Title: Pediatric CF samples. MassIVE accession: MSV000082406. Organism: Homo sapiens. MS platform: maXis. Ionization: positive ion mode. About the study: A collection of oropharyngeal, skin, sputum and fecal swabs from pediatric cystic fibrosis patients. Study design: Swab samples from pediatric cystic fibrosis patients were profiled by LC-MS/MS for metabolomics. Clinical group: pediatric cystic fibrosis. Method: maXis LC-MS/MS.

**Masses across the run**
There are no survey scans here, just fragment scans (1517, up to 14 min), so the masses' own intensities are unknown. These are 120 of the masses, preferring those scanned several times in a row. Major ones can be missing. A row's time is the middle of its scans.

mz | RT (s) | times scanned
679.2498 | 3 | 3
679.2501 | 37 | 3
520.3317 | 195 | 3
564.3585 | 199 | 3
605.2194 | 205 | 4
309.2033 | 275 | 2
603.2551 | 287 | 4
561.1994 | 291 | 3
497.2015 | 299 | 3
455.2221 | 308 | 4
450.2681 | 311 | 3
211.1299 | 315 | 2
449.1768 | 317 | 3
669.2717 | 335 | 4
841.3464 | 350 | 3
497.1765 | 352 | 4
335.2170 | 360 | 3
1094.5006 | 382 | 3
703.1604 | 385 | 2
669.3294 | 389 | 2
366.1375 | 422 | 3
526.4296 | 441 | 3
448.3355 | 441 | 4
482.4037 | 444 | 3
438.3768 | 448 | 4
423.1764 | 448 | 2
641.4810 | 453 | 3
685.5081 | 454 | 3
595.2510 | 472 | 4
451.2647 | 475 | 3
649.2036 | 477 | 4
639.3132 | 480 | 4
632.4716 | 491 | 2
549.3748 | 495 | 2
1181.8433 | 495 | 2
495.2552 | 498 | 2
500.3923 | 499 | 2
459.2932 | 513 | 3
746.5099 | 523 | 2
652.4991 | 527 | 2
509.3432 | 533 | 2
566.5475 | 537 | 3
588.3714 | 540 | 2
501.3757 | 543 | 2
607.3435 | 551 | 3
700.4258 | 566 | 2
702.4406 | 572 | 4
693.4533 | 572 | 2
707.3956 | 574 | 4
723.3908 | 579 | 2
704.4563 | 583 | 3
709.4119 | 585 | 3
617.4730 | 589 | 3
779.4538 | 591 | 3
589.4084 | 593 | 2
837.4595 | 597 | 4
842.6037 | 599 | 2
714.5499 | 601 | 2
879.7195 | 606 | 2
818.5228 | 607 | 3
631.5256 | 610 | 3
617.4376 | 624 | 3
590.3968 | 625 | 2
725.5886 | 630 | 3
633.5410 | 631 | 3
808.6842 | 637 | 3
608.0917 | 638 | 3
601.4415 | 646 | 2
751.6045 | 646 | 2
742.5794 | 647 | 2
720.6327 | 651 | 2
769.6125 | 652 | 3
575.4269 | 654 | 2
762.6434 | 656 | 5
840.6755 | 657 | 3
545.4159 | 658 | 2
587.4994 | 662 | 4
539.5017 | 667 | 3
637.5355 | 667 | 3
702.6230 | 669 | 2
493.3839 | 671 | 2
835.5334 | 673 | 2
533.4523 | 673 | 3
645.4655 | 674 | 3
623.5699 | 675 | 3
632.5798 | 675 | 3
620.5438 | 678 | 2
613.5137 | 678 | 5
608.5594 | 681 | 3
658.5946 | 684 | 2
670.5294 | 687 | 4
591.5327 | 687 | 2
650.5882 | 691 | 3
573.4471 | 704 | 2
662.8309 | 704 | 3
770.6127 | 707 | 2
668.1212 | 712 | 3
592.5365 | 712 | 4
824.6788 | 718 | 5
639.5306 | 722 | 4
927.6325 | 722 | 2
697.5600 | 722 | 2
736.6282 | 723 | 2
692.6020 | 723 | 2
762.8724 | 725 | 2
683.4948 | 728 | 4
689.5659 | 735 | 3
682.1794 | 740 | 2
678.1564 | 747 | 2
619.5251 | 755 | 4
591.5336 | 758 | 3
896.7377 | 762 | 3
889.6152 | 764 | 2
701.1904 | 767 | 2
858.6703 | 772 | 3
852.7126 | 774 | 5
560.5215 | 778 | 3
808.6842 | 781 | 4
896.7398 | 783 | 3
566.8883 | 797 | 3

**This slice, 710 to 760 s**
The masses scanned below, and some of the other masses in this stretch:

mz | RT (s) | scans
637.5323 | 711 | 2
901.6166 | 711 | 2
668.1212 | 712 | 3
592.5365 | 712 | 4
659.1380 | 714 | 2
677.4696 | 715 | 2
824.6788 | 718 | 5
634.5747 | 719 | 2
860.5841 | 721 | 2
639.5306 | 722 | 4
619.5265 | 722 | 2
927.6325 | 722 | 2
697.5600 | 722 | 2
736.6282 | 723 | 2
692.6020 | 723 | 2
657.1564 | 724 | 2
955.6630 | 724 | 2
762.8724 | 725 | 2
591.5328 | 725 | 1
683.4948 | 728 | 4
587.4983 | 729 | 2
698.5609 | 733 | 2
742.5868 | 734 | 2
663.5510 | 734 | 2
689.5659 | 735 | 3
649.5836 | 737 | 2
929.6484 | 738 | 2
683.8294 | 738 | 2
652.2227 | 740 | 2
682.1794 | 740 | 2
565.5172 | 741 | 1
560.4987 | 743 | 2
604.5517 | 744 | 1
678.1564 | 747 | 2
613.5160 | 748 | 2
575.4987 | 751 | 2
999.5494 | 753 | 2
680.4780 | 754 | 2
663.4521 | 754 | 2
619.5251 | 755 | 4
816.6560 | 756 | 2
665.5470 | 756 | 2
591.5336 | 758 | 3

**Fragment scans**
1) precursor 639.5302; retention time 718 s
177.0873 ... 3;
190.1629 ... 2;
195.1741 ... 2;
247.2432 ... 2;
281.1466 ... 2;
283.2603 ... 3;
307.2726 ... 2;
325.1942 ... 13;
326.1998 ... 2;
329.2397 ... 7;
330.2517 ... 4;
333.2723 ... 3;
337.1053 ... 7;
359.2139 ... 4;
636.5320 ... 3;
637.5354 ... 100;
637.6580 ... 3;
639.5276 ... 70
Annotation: Best ion formula, uncertain: C40H72NaO4+. A better scan would help confirm this.

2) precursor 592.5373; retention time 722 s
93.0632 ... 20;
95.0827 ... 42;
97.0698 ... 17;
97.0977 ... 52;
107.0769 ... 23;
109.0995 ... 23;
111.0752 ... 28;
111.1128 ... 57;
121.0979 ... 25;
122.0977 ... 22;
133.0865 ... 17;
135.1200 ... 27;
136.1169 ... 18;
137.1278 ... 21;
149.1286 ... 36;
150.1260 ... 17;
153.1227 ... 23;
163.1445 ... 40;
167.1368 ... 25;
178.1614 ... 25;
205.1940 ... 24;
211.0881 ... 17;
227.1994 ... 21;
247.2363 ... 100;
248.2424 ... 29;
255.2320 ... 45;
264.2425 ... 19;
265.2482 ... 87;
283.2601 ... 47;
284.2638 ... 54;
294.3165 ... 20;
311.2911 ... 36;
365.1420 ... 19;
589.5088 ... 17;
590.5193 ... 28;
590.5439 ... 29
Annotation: Ion formula C38H71O4+; adduct and structure open. What was isolated is the M+1 isotope of that ion.

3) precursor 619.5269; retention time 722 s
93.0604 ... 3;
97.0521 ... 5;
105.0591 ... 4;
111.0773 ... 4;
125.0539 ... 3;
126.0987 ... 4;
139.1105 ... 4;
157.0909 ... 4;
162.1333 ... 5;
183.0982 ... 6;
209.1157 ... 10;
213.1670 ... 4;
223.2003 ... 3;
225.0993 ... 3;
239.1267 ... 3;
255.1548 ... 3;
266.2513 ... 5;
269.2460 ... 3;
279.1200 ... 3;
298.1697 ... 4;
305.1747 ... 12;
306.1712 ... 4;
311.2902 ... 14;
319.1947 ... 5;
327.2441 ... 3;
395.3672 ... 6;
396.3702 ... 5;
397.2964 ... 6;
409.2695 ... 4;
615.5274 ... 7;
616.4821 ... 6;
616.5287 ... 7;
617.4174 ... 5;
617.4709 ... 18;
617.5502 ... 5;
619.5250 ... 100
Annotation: Best ion formula, uncertain: C37H72NaO5+. Another ion of the same compound would help confirm this.

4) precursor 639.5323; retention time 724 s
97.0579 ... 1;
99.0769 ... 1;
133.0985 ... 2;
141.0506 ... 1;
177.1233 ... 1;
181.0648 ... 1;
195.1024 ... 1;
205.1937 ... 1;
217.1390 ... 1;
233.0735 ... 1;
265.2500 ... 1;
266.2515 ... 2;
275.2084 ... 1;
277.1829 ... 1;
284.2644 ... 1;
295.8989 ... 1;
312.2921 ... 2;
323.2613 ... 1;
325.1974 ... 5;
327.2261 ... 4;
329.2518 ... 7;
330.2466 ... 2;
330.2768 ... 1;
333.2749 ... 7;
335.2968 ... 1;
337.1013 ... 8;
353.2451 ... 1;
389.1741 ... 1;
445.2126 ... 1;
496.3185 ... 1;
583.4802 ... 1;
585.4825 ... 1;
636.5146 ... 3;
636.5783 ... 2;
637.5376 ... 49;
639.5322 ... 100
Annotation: Best ion formula, uncertain: C40H72NaO4+. A better scan would help confirm this.

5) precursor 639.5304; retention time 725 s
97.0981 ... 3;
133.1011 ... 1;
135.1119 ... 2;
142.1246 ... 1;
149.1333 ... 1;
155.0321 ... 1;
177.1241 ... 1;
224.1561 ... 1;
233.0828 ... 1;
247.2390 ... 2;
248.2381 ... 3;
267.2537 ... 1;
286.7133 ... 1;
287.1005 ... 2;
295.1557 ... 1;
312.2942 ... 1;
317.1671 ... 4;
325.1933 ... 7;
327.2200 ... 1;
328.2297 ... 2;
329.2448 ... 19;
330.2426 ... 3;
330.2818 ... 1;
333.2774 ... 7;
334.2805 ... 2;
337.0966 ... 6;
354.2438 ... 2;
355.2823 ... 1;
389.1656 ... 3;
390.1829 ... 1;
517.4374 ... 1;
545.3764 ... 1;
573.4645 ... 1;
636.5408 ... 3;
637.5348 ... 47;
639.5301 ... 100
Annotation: Best ion formula, uncertain: C40H72NaO4+.

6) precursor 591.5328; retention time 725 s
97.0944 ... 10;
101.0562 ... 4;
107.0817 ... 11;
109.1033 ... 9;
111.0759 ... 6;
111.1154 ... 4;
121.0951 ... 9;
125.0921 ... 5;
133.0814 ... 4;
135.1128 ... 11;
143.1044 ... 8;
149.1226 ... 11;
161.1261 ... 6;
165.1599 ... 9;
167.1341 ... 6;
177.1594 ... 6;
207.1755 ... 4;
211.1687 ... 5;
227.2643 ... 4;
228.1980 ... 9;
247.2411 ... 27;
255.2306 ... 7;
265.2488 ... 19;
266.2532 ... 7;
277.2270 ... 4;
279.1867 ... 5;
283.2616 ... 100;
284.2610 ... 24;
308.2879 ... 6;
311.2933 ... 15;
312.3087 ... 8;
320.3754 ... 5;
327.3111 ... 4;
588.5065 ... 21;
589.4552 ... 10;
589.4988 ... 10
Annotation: Ion formula C38H71O4+; adduct and structure open.

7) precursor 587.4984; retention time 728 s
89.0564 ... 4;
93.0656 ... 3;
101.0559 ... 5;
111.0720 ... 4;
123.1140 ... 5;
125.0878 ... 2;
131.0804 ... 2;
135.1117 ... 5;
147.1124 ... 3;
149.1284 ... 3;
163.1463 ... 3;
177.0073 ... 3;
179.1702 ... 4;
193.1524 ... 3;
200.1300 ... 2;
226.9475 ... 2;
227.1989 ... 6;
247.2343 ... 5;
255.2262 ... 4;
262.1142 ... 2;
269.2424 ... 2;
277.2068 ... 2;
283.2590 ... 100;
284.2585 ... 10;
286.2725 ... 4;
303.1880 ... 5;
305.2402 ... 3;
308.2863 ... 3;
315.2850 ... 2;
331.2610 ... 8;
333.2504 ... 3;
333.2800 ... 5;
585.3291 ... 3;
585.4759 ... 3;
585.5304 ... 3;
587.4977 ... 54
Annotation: Best ion formula, uncertain: C36H68NaO4+. A better scan would help confirm this. Much of the strong signal is not assigned to this ion.

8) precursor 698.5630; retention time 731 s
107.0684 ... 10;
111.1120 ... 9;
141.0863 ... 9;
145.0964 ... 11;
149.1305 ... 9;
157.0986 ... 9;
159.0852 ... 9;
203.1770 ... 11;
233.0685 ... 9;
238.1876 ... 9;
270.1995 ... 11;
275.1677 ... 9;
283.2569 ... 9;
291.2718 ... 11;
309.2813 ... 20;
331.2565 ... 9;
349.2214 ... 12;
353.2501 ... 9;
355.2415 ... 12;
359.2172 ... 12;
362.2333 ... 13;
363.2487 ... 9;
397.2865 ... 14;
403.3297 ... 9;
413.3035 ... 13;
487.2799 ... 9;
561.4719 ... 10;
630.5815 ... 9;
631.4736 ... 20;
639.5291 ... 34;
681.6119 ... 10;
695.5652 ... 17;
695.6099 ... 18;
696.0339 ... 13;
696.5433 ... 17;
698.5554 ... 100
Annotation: By mass alone: 145.0964 C6H13N2O2+.

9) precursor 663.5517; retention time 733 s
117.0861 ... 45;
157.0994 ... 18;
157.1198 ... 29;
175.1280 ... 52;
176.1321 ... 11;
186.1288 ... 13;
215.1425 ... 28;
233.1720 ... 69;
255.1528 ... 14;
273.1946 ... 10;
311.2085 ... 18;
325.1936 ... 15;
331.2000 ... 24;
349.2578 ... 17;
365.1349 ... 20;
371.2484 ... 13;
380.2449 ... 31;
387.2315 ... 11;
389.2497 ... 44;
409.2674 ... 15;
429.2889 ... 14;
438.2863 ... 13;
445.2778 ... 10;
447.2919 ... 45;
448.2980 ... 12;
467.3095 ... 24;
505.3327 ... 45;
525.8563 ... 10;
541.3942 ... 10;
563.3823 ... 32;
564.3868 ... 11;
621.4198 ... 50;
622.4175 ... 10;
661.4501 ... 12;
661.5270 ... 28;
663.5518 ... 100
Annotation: Best ion formula, uncertain: C41H75O6+. A better scan would help confirm this. Much of the strong signal is not assigned to this ion.

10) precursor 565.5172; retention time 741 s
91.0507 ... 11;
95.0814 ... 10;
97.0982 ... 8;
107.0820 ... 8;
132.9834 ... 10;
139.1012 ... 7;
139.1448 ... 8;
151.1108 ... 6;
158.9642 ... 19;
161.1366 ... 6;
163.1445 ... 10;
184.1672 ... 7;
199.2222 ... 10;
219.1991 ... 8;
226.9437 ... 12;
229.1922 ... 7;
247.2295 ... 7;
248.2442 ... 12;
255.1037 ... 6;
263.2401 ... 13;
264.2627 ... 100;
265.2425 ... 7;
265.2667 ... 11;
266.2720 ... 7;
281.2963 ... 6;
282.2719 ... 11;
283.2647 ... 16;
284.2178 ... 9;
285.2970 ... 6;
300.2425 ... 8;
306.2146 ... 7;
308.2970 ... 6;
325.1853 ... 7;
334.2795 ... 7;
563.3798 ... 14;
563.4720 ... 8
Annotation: Best ion formula, uncertain: C36H69O4+. Another ion of the same compound would help confirm this. Much of the strong signal is not assigned to this ion.

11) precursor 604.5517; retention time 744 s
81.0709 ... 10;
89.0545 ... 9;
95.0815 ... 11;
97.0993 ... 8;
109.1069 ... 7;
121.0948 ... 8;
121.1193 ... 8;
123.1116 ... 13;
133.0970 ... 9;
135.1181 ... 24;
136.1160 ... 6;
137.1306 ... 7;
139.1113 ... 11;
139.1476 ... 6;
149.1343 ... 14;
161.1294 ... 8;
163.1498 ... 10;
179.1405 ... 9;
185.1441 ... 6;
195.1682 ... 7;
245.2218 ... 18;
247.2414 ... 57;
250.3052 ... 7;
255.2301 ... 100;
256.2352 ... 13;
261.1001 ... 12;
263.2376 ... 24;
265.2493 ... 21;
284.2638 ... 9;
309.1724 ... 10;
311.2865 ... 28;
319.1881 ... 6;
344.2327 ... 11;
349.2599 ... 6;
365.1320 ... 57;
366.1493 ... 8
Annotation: By mass alone: 139.1476 C10H19+, 139.1113 C9H15O+, 133.0970 C5H13N2O2+.

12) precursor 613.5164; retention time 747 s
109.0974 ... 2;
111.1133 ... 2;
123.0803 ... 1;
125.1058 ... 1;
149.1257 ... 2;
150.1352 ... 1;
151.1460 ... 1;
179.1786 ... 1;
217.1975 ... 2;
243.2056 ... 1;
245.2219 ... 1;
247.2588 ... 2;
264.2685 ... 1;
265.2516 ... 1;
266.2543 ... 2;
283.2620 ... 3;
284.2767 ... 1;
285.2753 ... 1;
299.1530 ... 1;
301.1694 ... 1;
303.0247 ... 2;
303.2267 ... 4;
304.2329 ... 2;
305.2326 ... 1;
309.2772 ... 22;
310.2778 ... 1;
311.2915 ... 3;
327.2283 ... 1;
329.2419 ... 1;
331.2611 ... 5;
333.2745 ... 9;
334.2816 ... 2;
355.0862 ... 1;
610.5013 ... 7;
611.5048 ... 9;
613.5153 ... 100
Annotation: C38H70NaO4+; most likely C38H70O4 as [M+Na]+. No structure assigned. Class: Fatty Acyls. Another ion of the same compound would help confirm this.

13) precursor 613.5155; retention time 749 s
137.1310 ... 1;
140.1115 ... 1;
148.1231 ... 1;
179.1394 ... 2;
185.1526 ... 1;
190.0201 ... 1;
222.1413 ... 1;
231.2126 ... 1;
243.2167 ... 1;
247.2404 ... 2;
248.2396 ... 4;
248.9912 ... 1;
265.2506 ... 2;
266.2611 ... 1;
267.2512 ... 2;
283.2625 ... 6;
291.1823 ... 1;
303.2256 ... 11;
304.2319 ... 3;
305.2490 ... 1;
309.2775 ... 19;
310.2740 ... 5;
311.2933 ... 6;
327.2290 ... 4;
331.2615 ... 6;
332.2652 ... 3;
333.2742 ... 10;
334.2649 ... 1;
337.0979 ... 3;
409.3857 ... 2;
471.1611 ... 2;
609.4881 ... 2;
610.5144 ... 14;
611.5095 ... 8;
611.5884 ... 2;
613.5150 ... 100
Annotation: Assigned product ions: 333.2742 C20H38NaO2+, 309.2775 C20H37O2+. C38H70NaO4+; most likely C38H70O4 as [M+Na]+. No structure assigned.
Ranked candidates for C38H70O4 [M+Na]+: Polyoxyethylene dioleate, CCCCCCCCC=CCCCCCCCC(=O)OCCOC(=O)CCCCCCCC=CCCCCCCCC, p=46% | Coixenolide, CCCCCCC=CCCCCCCCCCC(=O)OC(C)C(C)OC(=O)CCCCCCCC=CCCCCCC, p=8% | something else, p=46%

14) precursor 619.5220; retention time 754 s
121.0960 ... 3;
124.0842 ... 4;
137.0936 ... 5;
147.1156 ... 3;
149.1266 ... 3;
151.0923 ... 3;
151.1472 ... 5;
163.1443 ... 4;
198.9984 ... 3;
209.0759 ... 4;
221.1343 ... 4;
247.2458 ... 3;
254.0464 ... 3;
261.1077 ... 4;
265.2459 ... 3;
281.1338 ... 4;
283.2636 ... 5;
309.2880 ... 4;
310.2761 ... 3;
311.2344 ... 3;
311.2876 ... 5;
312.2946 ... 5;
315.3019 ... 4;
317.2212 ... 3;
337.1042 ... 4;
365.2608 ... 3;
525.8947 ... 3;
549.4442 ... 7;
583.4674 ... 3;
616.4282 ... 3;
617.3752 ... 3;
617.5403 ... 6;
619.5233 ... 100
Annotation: Best ion formula, uncertain: C37H72NaO5+. Another ion of the same compound would help confirm this.

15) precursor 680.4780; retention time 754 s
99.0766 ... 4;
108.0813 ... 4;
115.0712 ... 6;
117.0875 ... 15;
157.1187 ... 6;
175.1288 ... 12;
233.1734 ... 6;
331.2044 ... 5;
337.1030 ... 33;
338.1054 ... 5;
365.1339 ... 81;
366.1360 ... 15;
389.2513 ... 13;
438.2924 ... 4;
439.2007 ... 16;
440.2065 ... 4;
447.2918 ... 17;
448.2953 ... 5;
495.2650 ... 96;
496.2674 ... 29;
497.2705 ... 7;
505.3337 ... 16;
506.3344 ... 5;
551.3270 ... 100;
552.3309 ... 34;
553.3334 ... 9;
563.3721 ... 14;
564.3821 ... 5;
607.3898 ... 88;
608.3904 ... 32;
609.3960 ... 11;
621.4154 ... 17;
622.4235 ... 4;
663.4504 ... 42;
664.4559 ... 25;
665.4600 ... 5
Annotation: Neutral losses: NH3 to 663.4504. Best ion formula, uncertain: C42H67NO4P+. A better scan would help confirm this.

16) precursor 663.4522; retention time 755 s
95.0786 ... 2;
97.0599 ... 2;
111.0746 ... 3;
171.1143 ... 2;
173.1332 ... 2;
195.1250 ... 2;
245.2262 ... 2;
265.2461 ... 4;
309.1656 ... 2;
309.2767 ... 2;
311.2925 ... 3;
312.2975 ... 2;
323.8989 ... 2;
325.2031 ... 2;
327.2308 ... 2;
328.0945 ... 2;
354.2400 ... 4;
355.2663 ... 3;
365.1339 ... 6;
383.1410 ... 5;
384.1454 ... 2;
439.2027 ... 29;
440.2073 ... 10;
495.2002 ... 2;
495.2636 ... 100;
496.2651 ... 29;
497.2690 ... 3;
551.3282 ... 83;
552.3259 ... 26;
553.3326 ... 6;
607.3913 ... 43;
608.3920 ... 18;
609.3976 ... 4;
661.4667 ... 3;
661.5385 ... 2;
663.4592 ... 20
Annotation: Assigned product ions: 607.3913 C38H56O4P+, 551.3282 C34H48O4P+, 495.2636 C30H40O4P+, 439.2027 C26H32O4P+. Tris(2,4-di-tert-butylphenyl)phosphate, C42H63O4P, [M+H]+, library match (level 2). SMILES CC(C)(C)c1ccc(OP(=O)(Oc2ccc(C(C)(C)C)cc2C(C)(C)C)Oc2ccc(C(C)(C)C)cc2C(C)(C)C)c(C(C)(C)C)c1 A positional isomer or stereoisomer could give the same spectrum. Belongs to Organic phosphoric acids and derivatives.

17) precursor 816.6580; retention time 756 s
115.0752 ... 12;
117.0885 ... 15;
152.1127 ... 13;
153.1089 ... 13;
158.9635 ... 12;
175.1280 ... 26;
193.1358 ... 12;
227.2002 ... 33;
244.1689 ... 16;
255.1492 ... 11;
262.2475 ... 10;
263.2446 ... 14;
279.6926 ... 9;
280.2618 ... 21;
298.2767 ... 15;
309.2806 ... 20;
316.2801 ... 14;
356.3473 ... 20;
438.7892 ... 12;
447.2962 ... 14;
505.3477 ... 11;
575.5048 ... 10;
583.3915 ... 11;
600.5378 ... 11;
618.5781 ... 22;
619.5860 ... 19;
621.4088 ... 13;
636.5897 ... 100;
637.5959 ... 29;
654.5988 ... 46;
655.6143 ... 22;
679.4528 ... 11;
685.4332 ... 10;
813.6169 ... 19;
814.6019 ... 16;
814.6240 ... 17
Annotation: Best ion formula, uncertain: C46H90NO10+. A better scan would help confirm this.

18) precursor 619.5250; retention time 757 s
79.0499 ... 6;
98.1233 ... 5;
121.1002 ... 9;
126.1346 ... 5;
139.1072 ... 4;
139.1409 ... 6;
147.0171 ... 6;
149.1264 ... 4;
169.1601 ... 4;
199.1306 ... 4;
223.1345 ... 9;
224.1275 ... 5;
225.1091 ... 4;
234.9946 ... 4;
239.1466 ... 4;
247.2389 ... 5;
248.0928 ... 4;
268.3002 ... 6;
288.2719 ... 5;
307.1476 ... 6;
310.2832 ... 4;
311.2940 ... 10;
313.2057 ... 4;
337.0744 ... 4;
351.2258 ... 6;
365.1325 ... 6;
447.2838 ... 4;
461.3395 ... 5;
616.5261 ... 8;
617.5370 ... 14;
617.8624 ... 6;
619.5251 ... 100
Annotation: Best ion formula, uncertain: C39H71O5+. A better scan would help confirm this.

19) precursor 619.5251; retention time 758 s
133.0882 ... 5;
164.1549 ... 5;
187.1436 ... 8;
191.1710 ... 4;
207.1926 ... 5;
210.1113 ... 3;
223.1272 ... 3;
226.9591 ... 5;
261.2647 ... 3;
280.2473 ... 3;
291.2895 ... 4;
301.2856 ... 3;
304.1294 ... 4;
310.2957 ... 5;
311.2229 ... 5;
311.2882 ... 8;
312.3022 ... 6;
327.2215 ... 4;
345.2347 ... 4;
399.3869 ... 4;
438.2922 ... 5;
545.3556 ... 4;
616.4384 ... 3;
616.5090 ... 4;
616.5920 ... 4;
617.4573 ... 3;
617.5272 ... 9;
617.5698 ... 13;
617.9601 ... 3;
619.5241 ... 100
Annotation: Best ion formula, uncertain: C39H71O5+. A better scan would help confirm this.

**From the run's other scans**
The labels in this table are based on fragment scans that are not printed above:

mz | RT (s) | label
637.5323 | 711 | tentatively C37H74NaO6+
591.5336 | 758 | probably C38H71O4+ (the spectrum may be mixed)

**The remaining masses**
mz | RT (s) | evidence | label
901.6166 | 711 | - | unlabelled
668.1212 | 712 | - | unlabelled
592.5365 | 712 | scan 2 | perhaps an isotope peak of C38H71O4+
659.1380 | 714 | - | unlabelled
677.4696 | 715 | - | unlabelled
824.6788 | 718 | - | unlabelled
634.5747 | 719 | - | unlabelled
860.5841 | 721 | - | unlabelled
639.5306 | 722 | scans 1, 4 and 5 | tentatively C40H72NaO4+
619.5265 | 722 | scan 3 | tentatively C37H72NaO5+
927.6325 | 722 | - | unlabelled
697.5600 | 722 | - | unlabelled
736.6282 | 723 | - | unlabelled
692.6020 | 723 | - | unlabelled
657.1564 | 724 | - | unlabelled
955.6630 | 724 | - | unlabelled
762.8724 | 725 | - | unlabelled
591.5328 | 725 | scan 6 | C38H71O4+
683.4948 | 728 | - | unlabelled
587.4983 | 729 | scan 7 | tentatively C36H68NaO4+ (the spectrum may be mixed)
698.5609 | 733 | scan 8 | unlabelled
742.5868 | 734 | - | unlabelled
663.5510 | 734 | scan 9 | tentatively C41H75O6+ (the spectrum may be mixed)
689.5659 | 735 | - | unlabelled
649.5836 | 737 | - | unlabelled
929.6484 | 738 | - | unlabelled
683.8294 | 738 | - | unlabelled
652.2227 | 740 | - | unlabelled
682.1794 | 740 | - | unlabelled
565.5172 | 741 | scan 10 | tentatively C36H69O4+ (the spectrum may be mixed)
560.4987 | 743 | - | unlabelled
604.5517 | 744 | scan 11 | unlabelled
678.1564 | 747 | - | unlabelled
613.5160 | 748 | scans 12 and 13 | probably C38H70O4 [M+Na]+
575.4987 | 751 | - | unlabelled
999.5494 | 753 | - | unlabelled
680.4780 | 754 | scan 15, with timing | probably [M+NH4]+ of the molecule that gives 663.4521 (putatively Tris(2,4-di-tert-butylphenyl)phosphate), usually a lab contaminant
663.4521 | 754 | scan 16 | putatively Tris(2,4-di-tert-butylphenyl)phosphate, C42H63O4P [M+H]+, usually a lab contaminant
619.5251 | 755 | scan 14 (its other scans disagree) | tentatively C37H72NaO5+
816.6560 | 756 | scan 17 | tentatively C46H90NO10+
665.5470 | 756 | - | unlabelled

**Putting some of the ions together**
- At 754 s, 2 masses probably come from one molecule, putatively Tris(2,4-di-tert-butylphenyl)phosphate (C42H63O4P), usually a lab contaminant: 663.4521 [M+H]+ and 680.4780 [M+NH4]+.